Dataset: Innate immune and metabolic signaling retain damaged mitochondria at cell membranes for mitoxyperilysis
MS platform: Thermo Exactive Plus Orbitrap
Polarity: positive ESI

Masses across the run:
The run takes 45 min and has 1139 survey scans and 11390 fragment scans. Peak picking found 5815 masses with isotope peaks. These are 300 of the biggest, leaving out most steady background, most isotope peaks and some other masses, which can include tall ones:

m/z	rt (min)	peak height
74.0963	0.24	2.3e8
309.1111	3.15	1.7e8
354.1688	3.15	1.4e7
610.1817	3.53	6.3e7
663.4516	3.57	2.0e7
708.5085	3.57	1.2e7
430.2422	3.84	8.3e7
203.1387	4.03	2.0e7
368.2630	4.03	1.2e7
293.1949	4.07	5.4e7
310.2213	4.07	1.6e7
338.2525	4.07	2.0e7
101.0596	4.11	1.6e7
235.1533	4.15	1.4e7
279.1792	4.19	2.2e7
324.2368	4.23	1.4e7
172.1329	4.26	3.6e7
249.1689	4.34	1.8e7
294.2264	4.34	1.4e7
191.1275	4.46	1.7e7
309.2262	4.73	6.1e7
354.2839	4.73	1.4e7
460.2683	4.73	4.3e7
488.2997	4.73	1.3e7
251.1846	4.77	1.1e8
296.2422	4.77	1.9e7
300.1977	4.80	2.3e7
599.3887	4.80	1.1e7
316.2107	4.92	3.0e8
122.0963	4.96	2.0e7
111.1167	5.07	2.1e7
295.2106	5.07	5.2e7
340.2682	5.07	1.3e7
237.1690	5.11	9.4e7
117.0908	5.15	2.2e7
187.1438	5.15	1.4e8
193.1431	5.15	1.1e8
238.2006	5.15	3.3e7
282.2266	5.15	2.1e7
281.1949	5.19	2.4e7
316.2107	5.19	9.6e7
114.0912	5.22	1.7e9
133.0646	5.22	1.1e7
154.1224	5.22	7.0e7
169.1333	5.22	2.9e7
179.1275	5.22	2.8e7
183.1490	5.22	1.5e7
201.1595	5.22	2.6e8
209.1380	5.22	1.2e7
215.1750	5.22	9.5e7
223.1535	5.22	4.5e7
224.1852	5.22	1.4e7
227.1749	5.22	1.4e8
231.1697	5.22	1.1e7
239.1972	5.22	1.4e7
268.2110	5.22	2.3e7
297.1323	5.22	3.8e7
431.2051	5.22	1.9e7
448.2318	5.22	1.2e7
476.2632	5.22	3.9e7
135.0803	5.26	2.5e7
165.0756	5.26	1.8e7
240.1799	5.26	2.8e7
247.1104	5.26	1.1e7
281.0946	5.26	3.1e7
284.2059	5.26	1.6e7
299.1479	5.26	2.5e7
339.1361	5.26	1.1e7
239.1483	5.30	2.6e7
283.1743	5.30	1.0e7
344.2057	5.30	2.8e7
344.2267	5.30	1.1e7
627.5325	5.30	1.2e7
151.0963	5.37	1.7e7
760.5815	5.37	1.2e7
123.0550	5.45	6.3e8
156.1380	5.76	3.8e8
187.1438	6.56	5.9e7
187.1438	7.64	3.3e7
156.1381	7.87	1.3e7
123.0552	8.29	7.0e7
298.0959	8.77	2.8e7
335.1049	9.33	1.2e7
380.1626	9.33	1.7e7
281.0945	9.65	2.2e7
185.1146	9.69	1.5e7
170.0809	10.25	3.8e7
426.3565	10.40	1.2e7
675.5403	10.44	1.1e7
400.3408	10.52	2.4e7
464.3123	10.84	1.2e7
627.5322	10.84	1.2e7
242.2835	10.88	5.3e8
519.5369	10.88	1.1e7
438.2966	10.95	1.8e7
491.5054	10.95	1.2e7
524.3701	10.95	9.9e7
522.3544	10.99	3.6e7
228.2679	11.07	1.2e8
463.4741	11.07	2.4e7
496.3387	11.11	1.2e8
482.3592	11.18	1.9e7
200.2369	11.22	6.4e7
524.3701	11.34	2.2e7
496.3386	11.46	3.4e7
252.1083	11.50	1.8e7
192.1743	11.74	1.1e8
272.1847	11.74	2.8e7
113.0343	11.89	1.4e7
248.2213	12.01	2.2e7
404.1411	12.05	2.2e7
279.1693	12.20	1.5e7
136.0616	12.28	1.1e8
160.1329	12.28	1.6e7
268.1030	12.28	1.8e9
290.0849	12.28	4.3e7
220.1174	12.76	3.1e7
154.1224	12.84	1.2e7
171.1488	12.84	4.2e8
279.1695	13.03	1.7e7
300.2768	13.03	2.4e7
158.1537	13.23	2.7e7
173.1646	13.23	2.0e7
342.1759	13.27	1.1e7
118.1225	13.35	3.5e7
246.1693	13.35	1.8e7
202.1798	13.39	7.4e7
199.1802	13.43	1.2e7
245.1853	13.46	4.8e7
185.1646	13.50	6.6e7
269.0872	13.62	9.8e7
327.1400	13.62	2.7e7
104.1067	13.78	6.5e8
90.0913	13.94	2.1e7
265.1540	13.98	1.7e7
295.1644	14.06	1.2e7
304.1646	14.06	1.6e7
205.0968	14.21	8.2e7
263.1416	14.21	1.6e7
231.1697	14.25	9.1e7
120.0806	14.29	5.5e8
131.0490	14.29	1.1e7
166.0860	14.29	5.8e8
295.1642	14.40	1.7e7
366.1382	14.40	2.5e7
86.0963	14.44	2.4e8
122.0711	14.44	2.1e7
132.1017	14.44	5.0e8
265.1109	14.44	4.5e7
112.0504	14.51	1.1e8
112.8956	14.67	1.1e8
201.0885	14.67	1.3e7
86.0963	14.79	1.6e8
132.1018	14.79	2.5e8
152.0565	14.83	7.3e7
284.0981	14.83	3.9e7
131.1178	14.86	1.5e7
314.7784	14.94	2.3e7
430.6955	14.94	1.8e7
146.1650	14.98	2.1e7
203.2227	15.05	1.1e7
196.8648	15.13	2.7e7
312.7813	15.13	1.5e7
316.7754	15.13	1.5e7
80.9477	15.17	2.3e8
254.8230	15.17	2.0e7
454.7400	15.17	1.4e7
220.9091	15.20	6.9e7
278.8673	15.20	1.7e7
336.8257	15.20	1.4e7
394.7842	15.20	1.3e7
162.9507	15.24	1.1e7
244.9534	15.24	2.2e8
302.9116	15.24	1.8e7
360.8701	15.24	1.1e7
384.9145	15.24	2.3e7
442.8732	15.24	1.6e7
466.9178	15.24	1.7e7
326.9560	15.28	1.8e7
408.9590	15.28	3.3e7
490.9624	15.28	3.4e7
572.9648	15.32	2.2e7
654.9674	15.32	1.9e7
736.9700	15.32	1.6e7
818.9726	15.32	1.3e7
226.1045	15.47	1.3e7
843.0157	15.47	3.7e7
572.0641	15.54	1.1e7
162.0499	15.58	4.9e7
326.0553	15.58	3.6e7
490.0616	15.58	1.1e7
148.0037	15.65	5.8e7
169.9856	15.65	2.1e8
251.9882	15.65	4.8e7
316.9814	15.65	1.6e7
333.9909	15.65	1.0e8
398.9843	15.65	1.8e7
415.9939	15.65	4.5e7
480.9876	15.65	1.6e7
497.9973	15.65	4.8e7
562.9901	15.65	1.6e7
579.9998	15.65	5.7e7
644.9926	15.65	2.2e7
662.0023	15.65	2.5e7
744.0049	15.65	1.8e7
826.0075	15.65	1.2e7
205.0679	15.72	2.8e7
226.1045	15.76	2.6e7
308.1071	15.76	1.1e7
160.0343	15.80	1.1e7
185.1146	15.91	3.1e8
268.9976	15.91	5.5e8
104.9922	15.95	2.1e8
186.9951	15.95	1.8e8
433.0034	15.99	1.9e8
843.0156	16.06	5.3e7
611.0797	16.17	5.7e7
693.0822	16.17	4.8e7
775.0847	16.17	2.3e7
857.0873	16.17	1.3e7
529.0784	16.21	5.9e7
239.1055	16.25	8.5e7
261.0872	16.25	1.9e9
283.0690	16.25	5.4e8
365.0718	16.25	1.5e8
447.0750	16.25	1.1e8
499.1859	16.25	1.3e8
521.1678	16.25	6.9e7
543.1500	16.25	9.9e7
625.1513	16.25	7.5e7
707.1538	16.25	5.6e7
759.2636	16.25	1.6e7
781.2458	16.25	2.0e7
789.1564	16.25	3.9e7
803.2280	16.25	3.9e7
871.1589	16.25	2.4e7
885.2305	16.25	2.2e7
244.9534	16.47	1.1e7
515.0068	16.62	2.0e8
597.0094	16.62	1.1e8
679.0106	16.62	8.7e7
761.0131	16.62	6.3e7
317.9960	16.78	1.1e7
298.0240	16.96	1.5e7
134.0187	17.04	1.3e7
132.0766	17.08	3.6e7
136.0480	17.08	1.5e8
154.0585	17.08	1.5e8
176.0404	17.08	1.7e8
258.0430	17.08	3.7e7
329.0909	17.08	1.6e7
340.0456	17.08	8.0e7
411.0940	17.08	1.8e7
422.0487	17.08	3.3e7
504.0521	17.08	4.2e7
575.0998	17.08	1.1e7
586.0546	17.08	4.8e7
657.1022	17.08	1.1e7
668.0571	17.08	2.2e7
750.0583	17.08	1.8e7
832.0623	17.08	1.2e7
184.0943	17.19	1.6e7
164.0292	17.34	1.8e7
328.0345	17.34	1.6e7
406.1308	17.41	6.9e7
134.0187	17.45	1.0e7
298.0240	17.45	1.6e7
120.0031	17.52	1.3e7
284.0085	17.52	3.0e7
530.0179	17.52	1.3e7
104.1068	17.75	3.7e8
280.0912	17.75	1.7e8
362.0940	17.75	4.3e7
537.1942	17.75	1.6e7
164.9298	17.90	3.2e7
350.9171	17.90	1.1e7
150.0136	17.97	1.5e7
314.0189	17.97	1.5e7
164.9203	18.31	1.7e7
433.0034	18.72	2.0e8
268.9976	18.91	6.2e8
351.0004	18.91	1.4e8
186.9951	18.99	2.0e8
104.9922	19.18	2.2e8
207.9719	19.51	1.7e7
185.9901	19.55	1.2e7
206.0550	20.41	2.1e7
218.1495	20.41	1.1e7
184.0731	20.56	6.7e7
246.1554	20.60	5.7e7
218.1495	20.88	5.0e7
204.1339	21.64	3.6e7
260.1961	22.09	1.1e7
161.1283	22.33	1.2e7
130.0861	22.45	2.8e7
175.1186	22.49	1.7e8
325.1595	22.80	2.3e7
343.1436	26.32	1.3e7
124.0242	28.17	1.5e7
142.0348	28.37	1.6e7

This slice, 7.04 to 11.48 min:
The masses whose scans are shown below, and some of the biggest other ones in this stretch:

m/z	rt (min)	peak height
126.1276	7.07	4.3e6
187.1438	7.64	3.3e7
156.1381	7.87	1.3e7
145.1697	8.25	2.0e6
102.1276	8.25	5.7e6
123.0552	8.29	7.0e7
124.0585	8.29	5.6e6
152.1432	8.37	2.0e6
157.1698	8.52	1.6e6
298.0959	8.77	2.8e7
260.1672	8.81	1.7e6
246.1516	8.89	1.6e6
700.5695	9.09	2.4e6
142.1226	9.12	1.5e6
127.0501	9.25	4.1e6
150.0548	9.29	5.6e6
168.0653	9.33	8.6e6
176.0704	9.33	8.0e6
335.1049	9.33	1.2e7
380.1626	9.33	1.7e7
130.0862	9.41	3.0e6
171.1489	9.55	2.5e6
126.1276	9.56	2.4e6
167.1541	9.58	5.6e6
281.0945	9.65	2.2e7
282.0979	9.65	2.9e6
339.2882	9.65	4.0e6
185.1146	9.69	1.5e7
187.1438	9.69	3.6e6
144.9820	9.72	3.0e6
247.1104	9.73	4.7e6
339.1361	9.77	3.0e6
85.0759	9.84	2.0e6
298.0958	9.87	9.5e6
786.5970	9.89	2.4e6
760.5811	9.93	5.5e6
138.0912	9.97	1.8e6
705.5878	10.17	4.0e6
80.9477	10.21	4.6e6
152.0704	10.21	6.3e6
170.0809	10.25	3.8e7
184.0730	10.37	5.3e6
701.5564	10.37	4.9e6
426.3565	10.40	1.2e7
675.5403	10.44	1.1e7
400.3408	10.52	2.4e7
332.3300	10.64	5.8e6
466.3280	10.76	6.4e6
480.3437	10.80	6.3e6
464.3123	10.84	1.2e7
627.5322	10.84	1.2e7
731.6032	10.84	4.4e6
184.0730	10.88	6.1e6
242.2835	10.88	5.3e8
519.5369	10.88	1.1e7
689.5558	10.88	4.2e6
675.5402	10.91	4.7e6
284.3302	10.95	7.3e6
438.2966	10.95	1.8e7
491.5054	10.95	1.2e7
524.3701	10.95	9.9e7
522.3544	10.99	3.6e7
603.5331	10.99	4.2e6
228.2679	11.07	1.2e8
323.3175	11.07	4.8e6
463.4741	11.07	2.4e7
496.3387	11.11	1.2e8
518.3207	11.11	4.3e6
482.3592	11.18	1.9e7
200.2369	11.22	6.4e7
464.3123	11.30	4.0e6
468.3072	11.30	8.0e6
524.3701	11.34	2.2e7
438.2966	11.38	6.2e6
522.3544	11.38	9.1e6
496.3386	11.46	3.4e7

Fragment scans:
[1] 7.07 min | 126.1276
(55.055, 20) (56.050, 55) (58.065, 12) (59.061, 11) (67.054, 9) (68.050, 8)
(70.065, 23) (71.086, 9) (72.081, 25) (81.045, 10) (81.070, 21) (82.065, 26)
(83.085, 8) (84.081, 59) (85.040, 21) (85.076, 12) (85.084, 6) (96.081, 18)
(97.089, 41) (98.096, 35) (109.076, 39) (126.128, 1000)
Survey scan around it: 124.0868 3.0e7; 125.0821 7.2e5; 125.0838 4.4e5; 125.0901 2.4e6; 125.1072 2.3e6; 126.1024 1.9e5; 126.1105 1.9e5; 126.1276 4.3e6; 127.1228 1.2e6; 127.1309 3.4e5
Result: C8H16N+; most likely C8H15N as [M+H]+. No structure assigned.
Peaks: 55.055 C4H7+ (C4H9N lost) | 56.050 C3H6N+ (C5H10 lost) | 58.065 C3H8N+ (C5H8 lost) | 67.054 C5H7+ (C3H9N lost) | 68.050 C4H6N+ (C4H10 lost) | 70.065 C4H8N+ (C4H8 lost) | 71.086 C5H11+ (C3H5N lost) | 72.081 C4H10N+ (C4H6 lost) | 81.070 C6H9+ (C2H7N lost) | 82.065 C5H8N+ (C3H8 lost) | 83.085 C6H11+ (C2H5N lost) | 84.081 C5H10N+ (C3H6 lost) | 96.081 C6H10N+ (C2H6 lost) | 98.096 C6H12N+ (C2H4 lost) | 126.128 C8H16N+ (precursor)

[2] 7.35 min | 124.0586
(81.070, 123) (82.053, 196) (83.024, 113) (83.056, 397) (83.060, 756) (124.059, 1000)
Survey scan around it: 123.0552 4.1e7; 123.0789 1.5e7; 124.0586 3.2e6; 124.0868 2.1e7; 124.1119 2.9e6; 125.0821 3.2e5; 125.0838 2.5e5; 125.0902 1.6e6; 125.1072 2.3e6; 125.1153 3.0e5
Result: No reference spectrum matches. No confident formula. The spectrum may be mixed.

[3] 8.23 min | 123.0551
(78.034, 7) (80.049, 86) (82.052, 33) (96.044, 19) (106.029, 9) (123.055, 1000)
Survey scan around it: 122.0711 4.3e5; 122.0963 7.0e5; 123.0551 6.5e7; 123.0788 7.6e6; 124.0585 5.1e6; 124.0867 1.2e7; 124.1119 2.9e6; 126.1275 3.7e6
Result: The ion is C6H7N2O+.
Peaks: 78.034 C5H4N+ (CH3NO lost) | 80.049 C5H6N+ (HNCO lost) | 96.044 C5H6NO+ (HCN lost) | 106.029 C6H4NO+ (NH3 lost) | 123.055 C6H7N2O+ (precursor)

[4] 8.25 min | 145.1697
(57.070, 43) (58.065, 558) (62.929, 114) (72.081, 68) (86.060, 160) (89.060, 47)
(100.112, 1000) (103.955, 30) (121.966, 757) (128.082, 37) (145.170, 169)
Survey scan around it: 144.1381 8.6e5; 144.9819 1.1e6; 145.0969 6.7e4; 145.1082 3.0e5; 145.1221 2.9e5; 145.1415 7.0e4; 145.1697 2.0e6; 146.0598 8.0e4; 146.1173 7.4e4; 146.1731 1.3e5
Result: C8H21N2+; most likely C8H20N2 as [M+H]+. No structure assigned. Likely class: Organonitrogen compounds.
Peaks: 57.070 C4H9+ (C4H12N2 lost) | 58.065 C3H8N+ (C5H13N lost) | 72.081 C4H10N+ (C4H11N lost) | 100.112 C6H14N+ (C2H7N lost) | 145.170 C8H21N2+ (precursor)
Candidates for C8H20N2 [M+H]+, with the chance of each: 1-N,1-N,3-N,3-N-tetramethylbutane-1,3-diamine, CC(CCN(C)C)N(C)C, p=8% | 1-N,3-N-diethylbutane-1,3-diamine, CCNCCC(C)NCC, p=3% | something else, p=89%

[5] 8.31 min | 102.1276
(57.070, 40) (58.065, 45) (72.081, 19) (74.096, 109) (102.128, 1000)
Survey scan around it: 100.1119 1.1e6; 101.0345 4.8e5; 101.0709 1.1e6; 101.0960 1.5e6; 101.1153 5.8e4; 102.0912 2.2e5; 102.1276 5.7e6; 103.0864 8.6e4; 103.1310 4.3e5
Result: C6H16N+; most likely C6H15N as [M+H]+. No structure assigned. Likely class: Organonitrogen compounds.
Peaks: 57.070 C4H9+ (C2H7N lost) | 58.065 C3H8N+ (C3H8 lost) | 72.081 C4H10N+ (C2H6 lost) | 74.096 C4H12N+ (C2H4 lost) | 102.128 C6H16N+ (precursor)
Candidates for C6H15N [M+H]+, with the chance of each: Triethylamine, CCN(CC)CC, p=44% | something else, p=56%

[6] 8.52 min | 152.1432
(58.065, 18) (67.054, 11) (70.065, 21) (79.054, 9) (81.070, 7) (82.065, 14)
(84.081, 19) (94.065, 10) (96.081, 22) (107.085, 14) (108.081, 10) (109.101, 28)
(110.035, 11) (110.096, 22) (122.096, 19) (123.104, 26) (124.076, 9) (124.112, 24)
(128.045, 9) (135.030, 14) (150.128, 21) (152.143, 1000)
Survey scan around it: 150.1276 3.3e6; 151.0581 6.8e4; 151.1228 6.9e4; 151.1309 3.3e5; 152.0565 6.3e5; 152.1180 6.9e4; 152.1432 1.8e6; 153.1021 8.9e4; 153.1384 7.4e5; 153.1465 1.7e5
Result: The ion is C10H18N+.
Peaks: 58.065 C3H8N+ (C7H10 lost) | 67.054 C5H7+ (C5H11N lost) | 70.065 C4H8N+ (C6H10 lost) | 79.054 C6H7+ (C4H11N lost) | 81.070 C6H9+ (C4H9N lost) | 82.065 C5H8N+ (C5H10 lost) | 84.081 C5H10N+ (C5H8 lost) | 94.065 C6H8N+ (C4H10 lost) | 96.081 C6H10N+ (C4H8 lost) | 107.085 C8H11+ (C2H7N lost) | 108.081 C7H10N+ (C3H8 lost) | 109.101 C8H13+ (C2H5N lost) | 110.096 C7H12N+ (C3H6 lost) | 122.096 C8H12N+ (C2H6 lost) | 124.112 C8H14N+ (C2H4 lost) | 152.143 C10H18N+ (precursor)

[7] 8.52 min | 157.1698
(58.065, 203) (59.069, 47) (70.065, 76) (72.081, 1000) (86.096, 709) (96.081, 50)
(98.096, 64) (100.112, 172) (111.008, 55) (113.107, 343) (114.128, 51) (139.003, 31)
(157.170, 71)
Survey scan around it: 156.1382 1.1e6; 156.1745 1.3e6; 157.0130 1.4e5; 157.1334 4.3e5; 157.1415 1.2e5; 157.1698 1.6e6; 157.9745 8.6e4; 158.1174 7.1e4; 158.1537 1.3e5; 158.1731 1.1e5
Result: C9H21N2+; most likely C9H20N2 as [M+H]+. No structure assigned.
Peaks: 58.065 C3H8N+ (C6H13N lost) | 70.065 C4H8N+ (C5H13N lost) | 72.081 C4H10N+ (C5H11N lost) | 86.096 C5H12N+ (C4H9N lost) | 98.096 C6H12N+ (C3H9N lost) | 100.112 C6H14N+ (C3H7N lost) | 113.107 C6H13N2+ (C3H8 lost) | 114.128 C7H16N+ (C2H5N lost) | 157.170 C9H21N2+ (precursor)

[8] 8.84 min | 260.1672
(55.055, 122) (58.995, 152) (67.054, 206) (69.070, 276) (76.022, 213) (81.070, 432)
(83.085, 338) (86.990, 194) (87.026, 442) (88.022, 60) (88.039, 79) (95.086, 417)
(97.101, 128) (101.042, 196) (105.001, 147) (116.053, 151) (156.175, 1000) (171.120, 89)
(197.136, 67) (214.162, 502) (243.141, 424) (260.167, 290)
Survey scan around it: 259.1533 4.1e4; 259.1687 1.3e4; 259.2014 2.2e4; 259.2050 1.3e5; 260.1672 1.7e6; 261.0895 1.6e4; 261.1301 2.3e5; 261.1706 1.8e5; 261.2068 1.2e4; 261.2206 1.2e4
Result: The ion is C13H26NO2S+. Likely class: Carboxylic acids and derivatives.
Peaks: 55.055 C4H7+ | 58.995 C2H3S+ | 67.054 C5H7+ | 69.070 C5H9+ | 76.022 C2H6NS+ | 81.070 C6H9+ | 83.085 C6H11+ | 86.990 C3H3OS+ | 87.026 C4H7S+ | 88.022 C3H6NS+ | 88.039 C3H6NO2+ | 95.086 C7H11+ | 97.101 C7H13+ | 101.042 C5H9S+ | 105.001 C3H5O2S+ | 116.053 C5H10NS+ | 156.175 C10H22N+ | 171.120 C10H19S+ (C3H7NO2 lost) | 197.136 C12H21S+ (CH5NO2 lost) | 214.162 C12H24NS+ (CH2O2 lost) | 243.141 C13H23O2S+ (NH3 lost) | 260.167 C13H26NO2S+ (precursor)

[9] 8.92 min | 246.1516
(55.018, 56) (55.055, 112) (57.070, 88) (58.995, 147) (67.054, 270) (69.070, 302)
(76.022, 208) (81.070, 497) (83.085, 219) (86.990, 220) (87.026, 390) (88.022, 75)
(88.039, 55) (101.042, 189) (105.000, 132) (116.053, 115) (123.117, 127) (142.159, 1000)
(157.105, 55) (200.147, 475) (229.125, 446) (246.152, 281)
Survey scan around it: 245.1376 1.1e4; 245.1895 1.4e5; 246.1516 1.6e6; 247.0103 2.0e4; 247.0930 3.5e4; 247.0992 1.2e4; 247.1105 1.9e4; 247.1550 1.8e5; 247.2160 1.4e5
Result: The ion is C12H24NO2S+. Likely class: Carboxylic acids and derivatives.
Peaks: 55.018 C3H3O+ | 55.055 C4H7+ | 57.070 C4H9+ | 58.995 C2H3S+ | 67.054 C5H7+ | 69.070 C5H9+ | 76.022 C2H6NS+ | 81.070 C6H9+ | 83.085 C6H11+ | 86.990 C3H3OS+ | 87.026 C4H7S+ | 88.022 C3H6NS+ | 88.039 C3H6NO2+ | 101.042 C5H9S+ | 105.000 C3H5O2S+ | 116.053 C5H10NS+ | 123.117 C9H15+ | 142.159 C9H20N+ | 157.105 C9H17S+ (C3H7NO2 lost) | 200.147 C11H22NS+ (CH2O2 lost) | 229.125 C12H21O2S+ (NH3 lost) | 246.152 C12H24NO2S+ (precursor)

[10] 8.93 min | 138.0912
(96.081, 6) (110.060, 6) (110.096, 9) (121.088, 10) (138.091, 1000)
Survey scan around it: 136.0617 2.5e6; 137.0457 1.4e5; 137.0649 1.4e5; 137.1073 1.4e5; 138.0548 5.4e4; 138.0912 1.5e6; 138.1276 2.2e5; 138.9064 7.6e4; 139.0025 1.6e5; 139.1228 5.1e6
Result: The ion is C8H12NO+.
Peaks: 96.081 C6H10N+ (C2H2O lost) | 110.060 C6H8NO+ (C2H4 lost) | 110.096 C7H12N+ (CO lost) | 121.088 C8H11N+• | 138.091 C8H12NO+ (precursor)
Candidates for C8H11NO [M+H]+, with the chance of each: 3-methyl-2-azabicyclo[2.2.2]oct-2-en-5-one, CC1=NC2CCC1C(=O)C2, p=7% | N-[(3E,5Z)-hepta-1,3,5-trien-3-yl]formamide, C=CC(=CC=CC)NC=O, p=5% | 4,5-dimethyl-1,3-dihydroazepin-2-one, CC1=C(C)CC(=O)NC=C1, p=5% | something else, p=83%

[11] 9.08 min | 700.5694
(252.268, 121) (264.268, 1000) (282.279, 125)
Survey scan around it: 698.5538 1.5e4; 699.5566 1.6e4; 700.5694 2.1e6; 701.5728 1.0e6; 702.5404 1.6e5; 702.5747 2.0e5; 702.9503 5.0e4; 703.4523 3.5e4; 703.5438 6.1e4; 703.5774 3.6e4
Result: [M+H]+ of HexCer 18:1;O2/16:0, C40H77NO8 (rule-based lipid annotation).
Peaks: 252.268 C17H34N+ | 264.268 C18H34N+ | 282.279 C18H36NO+

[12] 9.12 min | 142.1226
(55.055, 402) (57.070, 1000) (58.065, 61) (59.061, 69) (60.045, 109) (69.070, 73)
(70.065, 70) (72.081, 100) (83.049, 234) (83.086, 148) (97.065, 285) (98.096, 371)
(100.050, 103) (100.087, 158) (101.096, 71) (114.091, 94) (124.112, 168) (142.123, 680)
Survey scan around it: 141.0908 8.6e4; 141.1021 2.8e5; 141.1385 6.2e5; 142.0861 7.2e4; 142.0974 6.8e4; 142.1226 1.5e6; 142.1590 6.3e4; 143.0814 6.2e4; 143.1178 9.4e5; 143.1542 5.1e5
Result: Ion formula probably C8H16NO+.
Peaks: 55.055 C4H7+ (C4H9NO lost) | 57.070 C4H9+ (C4H7NO lost) | 58.065 C3H8N+ (C5H8O lost) | 60.045 C2H6NO+ (C6H10 lost) | 69.070 C5H9+ (C3H7NO lost) | 70.065 C4H8N+ (C4H8O lost) | 72.081 C4H10N+ (C4H6O lost) | 83.049 C5H7O+ (C3H9N lost) | 83.086 C6H11+ (C2H5NO lost) | 97.065 C6H9O+ (C2H7N lost) | 98.096 C6H12N+ (C2H4O lost) | 101.096 C6H13O+ (C2H3N lost) | 114.091 C6H12NO+ (C2H4 lost) | 124.112 C8H14N+ (H2O lost) | 142.123 C8H16NO+ (precursor)

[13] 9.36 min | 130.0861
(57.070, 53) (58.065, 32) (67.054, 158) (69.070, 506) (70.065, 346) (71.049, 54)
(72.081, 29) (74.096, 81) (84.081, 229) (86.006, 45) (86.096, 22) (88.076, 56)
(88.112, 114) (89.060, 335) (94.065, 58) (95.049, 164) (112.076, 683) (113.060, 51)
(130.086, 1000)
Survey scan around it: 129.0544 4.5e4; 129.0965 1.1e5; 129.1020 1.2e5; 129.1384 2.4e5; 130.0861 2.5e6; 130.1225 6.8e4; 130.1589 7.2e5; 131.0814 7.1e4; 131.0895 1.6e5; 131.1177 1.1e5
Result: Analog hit: Mevalolactone | CC1(O)CCOC(=O)C1 | [M+H]+ | delta -0.9840 | +HN -O. Likely C6H11NO2, observed as [M+H]+. Treat the relationship as a lead only.
Peaks: 57.070 C4H9+ (C2H3NO2 lost) | 58.065 C3H8N+ (C3H4O2 lost) | 67.054 C5H7+ (CH5NO2 lost) | 69.070 C5H9+ (CH3NO2 lost) | 70.065 C4H8N+ (C2H4O2 lost) | 71.049 C4H7O+ (C2H5NO lost) | 74.096 C4H12N+ (C2O2 lost) | 88.076 C4H10NO+ (C2H2O lost) | 89.060 C4H9O2+ (C2H3N lost) | 94.065 C6H8N+ (2 H2O lost) | 95.049 C6H7O+ (H2O + NH3 lost) | 112.076 C6H10NO+ (H2O lost) | 113.060 C6H9O2+ (NH3 lost) | 130.086 C6H12NO2+ (precursor)

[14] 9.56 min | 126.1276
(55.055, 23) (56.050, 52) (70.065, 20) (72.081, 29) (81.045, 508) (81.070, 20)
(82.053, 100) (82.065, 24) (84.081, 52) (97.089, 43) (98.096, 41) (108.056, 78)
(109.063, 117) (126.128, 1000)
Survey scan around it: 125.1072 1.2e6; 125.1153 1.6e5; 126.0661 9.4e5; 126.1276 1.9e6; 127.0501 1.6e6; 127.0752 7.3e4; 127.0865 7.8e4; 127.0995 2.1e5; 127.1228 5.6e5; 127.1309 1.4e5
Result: The ion is C8H16N+. A better scan would help confirm this.

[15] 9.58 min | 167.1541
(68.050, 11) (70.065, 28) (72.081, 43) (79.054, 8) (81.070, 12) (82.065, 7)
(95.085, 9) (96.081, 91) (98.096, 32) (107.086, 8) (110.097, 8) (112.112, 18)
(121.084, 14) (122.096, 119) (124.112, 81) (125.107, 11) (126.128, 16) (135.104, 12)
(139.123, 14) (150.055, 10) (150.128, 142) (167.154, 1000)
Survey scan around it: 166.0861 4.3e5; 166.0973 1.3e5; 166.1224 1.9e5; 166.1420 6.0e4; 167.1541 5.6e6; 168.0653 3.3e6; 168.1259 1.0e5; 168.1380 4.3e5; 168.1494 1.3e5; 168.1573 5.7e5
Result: The ion is C10H19N2+. Likely class: Organonitrogen compounds.
Peaks: 68.050 C4H6N+ (C6H13N lost) | 70.065 C4H8N+ (C6H11N lost) | 72.081 C4H10N+ (C6H9N lost) | 79.054 C6H7+ (C4H12N2 lost) | 81.070 C6H9+ (C4H10N2 lost) | 82.065 C5H8N+ (C5H11N lost) | 95.085 C7H11+ (C3H8N2 lost) | 96.081 C6H10N+ (C4H9N lost) | 98.096 C6H12N+ (C4H7N lost) | 107.086 C8H11+ (C2H8N2 lost) | 110.097 C7H12N+ (C3H7N lost) | 112.112 C7H14N+ (C3H5N lost) | 122.096 C8H12N+ (C2H7N lost) | 124.112 C8H14N+ (C2H5N lost) | 125.107 C7H13N2+ (C3H6 lost) | 126.128 C8H16N+ (C2H3N lost) | 139.123 C8H15N2+ (C2H4 lost) | 150.128 C10H16N+ (NH3 lost) | 167.154 C10H19N2+ (precursor)

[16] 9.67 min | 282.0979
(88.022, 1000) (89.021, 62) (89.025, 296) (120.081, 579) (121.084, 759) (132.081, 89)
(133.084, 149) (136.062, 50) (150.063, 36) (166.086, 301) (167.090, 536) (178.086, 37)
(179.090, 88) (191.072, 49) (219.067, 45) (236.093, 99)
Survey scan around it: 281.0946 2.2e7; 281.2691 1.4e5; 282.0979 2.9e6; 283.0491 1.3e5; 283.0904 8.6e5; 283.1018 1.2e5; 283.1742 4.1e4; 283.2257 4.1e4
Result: Tentatively 3-phenyl-2-(1,3-thiazolidine-4-carbonylamino)propanoic acid, O=C(O)C(Cc1ccccc1)NC(=O)C1CSCN1 or a related isomer (C13H16N2O3S, [M+H]+). Likely class: Carboxylic acids and derivatives. The selected precursor is its M+1 isotope peak.

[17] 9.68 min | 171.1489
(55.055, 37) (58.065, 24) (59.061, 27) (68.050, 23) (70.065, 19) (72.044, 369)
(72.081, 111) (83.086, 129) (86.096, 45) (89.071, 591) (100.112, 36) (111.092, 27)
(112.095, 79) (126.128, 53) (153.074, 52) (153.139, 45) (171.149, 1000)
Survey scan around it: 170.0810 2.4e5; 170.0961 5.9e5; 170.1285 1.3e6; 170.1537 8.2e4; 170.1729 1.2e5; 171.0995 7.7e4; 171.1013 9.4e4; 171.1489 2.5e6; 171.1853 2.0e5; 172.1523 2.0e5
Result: C9H19N2O+; most likely C9H18N2O as [M+H]+. No structure assigned.
Peaks: 55.055 C4H7+ | 59.061 C2H7N2+ | 72.044 C3H6NO+ (C6H13N lost) | 72.081 C4H10N+ (C5H9NO lost) | 83.086 C6H11+ (C3H8N2O lost) | 86.096 C5H12N+ (C4H7NO lost) | 89.071 C3H9N2O+ (C6H10 lost) | 100.112 C6H14N+ (C3H5NO lost) | 111.092 C6H11N2+ (C3H8O lost) | 126.128 C8H16N+ (CH3NO lost) | 153.139 C9H17N2+ (H2O lost) | 171.149 C9H19N2O+ (precursor)
Candidates for C9H18N2O [M+H]+, with the chance of each: 3-Cyclohexyl-1,1-dimethylurea, CN(C)C(=O)NC1CCCCC1, p=27% | something else, p=73%

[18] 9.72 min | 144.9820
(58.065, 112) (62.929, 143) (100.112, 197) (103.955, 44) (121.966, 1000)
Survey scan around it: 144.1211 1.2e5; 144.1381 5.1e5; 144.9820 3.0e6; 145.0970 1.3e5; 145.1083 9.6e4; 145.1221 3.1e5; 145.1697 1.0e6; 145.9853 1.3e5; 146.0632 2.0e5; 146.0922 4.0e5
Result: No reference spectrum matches. No confident formula.

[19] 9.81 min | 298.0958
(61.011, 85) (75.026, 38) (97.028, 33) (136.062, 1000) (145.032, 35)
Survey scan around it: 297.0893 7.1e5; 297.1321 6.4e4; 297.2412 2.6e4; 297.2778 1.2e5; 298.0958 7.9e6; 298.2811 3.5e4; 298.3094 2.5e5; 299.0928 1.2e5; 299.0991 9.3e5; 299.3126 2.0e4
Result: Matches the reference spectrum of 5'-methylthioadenosine. Formula C11H15N5O3S, ion [M+H]+, structure CSCC1OC(n2cnc3c(N)ncnc32)C(O)C1O. Belongs to Nucleosides, nucleotides, and analogues > 5-deoxyribonucleosides.
Peaks: 61.011 C2H5S+ | 75.026 C3H7S+ | 97.028 C5H5O2+ | 136.062 C5H6N5+ protonated adenine | 145.032 C6H9O2S+

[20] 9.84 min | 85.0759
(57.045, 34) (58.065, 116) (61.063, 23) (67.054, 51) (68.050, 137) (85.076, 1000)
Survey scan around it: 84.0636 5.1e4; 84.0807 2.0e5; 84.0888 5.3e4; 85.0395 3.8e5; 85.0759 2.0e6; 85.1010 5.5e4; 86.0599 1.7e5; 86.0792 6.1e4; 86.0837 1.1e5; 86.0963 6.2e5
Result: The ion is C4H9N2+.
Peaks: 57.045 C2H5N2+ (C2H4 lost) | 58.065 C3H8N+ (HCN lost) | 68.050 C4H6N+ (NH3 lost) | 85.076 C4H9N2+ (precursor)

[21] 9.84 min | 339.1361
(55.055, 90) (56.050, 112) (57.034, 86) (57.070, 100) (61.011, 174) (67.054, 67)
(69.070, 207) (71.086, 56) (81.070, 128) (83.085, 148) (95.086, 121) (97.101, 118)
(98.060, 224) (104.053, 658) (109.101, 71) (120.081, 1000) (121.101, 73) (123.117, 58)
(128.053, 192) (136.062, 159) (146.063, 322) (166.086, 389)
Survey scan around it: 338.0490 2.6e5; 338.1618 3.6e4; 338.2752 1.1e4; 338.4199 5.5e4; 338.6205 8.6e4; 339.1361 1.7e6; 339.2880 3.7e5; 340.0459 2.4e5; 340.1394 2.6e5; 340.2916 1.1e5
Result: [M+H]+ of C16H22N2O4S; probably N-acetyl-methionyl-phenylalanine, CSCCC(NC(C)=O)C(=O)NC(Cc1ccccc1)C(=O)O or a near isomer. Likely class: Carboxylic acids and derivatives.
Peaks: 55.055 C4H7+ | 56.050 C3H6N+ | 57.034 C3H5O+ | 57.070 C4H9+ | 61.011 C2H5S+ | 67.054 C5H7+ | 69.070 C5H9+ | 71.086 C5H11+ | 81.070 C6H9+ | 83.085 C6H11+ | 95.086 C7H11+ | 97.101 C7H13+ | 98.060 C5H8NO+ | 104.053 C4H10NS+ | 109.101 C8H13+ | 120.081 C8H10N+ | 121.101 C9H13+ | 123.117 C9H15+ | 128.053 C6H10NS+ | 146.063 C6H12NOS+ | 166.086 C9H12NO2+

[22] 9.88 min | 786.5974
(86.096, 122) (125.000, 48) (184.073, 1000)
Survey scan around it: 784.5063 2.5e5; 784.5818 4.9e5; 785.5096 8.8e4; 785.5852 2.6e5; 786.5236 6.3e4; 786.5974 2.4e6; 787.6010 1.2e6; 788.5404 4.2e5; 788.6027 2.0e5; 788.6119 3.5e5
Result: Fragments are those of a phosphatidylcholine. Mass fits PC 36:2, C44H84NO8P, as [M+H]+.
Peaks: 86.096 C5H12N+ | 125.000 C2H6O4P+ | 184.073 C5H15NO4P+

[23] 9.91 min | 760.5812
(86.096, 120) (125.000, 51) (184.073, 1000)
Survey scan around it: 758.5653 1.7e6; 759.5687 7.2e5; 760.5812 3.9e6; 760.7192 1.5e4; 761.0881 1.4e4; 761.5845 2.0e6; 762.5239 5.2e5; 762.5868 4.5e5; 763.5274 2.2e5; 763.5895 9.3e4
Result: Lipid: PC 34:1 (C42H82NO8P, [M+H]+).
Peaks: 86.096 C5H12N+ | 125.000 C2H6O4P+ | 184.073 C5H15NO4P+

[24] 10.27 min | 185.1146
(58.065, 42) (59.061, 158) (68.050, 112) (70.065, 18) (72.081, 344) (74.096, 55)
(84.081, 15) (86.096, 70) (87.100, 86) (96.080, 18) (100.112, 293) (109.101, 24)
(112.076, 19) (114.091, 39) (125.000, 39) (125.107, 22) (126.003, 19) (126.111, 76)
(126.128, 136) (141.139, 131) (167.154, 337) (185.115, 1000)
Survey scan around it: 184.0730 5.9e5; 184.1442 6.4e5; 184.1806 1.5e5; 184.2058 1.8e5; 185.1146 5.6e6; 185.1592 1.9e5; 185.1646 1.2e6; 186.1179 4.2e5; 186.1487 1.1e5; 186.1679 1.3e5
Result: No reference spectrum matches. No confident formula. Fragments with one fitting formula: 125.107 C7H13N2+, 114.091 C6H12NO+, 112.076 C6H10NO+, 74.096 C4H12N+.

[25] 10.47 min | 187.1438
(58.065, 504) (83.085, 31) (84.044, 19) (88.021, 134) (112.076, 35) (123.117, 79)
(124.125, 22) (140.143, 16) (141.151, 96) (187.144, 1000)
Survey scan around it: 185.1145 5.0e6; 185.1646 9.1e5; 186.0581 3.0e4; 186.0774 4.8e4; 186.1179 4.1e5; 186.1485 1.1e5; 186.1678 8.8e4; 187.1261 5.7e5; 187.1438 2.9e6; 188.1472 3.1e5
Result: [M+H]+ of C9H18N2O2; best candidate, uncertain: 2,2,6,6-tetramethyl-4-nitropiperidine, CC1(C)CC([N+](=O)[O-])CC(C)(C)N1.
Peaks: 58.065 C3H8N+ | 83.085 C6H11+ | 112.076 C6H10NO+ (C3H9NO lost) | 187.144 C9H19N2O2+ (precursor)
Candidates for C9H18N2O2 [M+H]+, with the chance of each: 2,2,6,6-tetramethyl-4-nitropiperidine, CC1(C)CC([N+](=O)[O-])CC(C)(C)N1, p=61% | something else, p=39%

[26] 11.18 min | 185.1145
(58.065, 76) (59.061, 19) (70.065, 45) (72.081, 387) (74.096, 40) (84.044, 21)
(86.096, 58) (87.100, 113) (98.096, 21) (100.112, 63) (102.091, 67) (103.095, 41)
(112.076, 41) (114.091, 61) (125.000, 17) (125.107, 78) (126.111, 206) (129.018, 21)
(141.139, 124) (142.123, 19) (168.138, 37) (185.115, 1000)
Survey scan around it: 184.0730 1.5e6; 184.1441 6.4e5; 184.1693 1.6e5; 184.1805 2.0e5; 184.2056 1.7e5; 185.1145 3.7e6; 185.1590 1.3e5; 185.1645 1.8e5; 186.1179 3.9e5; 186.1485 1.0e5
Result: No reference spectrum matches. No confident formula. Fragments with one fitting formula: 125.107 C7H13N2+, 114.091 C6H12NO+, 112.076 C6H10NO+, 74.096 C4H12N+.

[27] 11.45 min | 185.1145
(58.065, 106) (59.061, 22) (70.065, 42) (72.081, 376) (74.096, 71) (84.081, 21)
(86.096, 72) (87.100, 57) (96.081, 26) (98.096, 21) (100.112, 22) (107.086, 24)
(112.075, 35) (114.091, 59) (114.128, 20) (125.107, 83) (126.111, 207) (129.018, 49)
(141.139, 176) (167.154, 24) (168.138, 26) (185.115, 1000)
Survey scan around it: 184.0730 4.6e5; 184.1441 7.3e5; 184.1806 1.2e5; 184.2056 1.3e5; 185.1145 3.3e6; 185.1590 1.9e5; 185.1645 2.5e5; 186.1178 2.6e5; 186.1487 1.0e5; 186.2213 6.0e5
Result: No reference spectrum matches. No confident formula. Fragments with one fitting formula: 125.107 C7H13N2+, 114.091 C6H12NO+, 112.075 C6H10NO+, 74.096 C4H12N+.

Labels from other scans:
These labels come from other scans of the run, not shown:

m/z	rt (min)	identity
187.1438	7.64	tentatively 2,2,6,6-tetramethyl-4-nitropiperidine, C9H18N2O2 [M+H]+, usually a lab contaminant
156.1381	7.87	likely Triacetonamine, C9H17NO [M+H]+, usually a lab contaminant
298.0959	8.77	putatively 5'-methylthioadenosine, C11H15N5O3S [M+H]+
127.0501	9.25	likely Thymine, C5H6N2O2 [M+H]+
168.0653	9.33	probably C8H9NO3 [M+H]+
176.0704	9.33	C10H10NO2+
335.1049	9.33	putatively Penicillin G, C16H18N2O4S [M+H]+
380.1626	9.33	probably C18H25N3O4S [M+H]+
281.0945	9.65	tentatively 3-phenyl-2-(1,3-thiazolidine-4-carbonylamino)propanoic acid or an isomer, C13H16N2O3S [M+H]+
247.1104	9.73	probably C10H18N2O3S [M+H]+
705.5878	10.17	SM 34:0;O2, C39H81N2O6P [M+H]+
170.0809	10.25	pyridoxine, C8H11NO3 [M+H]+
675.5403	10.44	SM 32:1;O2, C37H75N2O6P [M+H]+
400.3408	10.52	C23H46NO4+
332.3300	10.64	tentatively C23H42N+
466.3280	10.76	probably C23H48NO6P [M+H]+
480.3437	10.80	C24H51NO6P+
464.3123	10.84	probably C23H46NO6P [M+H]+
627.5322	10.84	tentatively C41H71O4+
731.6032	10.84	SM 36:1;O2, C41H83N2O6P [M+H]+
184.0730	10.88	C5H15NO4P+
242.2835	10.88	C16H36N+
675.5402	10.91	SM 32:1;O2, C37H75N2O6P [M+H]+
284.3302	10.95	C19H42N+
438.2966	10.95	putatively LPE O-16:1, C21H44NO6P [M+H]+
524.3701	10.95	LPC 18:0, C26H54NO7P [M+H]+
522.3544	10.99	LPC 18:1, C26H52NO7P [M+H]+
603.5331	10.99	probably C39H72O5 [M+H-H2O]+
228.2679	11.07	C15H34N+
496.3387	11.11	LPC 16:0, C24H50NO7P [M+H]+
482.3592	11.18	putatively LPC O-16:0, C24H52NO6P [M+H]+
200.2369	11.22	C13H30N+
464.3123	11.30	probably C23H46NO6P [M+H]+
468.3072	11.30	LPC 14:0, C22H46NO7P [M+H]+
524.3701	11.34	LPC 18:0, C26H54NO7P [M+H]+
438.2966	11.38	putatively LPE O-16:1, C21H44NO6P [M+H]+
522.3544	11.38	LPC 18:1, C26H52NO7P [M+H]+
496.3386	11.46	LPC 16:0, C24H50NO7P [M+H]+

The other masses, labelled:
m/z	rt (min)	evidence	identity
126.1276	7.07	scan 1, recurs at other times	probably C8H15N [M+H]+ (perhaps background, or a peak's tail)
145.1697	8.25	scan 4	probably C8H20N2 [M+H]+
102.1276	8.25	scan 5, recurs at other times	probably C6H15N [M+H]+ (perhaps background, or a peak's tail)
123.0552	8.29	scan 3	C6H7N2O+
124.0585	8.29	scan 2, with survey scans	probably an isotope peak of 123.0552
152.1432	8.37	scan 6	C10H18N+
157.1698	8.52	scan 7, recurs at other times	probably C9H20N2 [M+H]+ (perhaps background, or a peak's tail)
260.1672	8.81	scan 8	C13H26NO2S+
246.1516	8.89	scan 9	C12H24NO2S+
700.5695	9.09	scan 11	HexCer 18:1;O2/16:0, C40H77NO8 [M+H]+
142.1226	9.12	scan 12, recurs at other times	tentatively C8H16NO+ (perhaps background, or a peak's tail)
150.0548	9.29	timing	probably [M+H-H2O]+ of the molecule that gives 168.0653 (C8H9NO3)
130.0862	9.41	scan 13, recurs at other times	probably C6H11NO2 [M+H]+ (perhaps background, or a peak's tail)
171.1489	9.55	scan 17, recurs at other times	probably C9H18N2O [M+H]+ (perhaps background, or a peak's tail)
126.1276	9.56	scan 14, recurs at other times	probably C8H16N+ (perhaps background, or a peak's tail)
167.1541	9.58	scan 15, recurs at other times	C10H19N2+ (perhaps background, or a peak's tail)
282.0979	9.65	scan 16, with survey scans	probably an isotope peak of 281.0945
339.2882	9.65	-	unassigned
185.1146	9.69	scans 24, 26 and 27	unassigned
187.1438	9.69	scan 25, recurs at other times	tentatively 2,2,6,6-tetramethyl-4-nitropiperidine, C9H18N2O2 [M+H]+, usually a lab contaminant (perhaps background, or a peak's tail)
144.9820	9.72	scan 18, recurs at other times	unassigned (perhaps background, or a peak's tail)
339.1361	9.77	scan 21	likely N-acetyl-methionyl-phenylalanine or an isomer, C16H22N2O4S [M+H]+
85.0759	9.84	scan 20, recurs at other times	C4H9N2+ (perhaps background, or a peak's tail)
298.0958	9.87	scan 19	putatively 5'-methylthioadenosine, C11H15N5O3S [M+H]+
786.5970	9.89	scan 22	PC 36:2, C44H84NO8P [M+H]+
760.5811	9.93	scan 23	PC 34:1, C42H82NO8P [M+H]+
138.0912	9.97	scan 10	C8H12NO+
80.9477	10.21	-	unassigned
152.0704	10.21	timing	probably [M+H-H2O]+ of the molecule that gives 170.0809 (pyridoxine)
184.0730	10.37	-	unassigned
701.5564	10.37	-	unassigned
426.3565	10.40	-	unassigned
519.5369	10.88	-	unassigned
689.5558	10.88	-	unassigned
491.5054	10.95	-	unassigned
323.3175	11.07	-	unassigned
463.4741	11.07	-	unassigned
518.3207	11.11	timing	probably [M+Na]+ of the molecule that gives 496.3387 (LPC 16:0)

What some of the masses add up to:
- At 9.33 min, 2 masses probably come from one molecule, C8H9NO3: 168.0653 [M+H]+ and 150.0548 [M+H-H2O]+.
- At 10.25 min, 2 masses probably come from one molecule, pyridoxine (C8H11NO3): 170.0809 [M+H]+ and 152.0704 [M+H-H2O]+.
- At 11.11 min, 2 masses probably come from one molecule, LPC 16:0 (C24H50NO7P): 496.3387 [M+H]+ and 518.3207 [M+Na]+.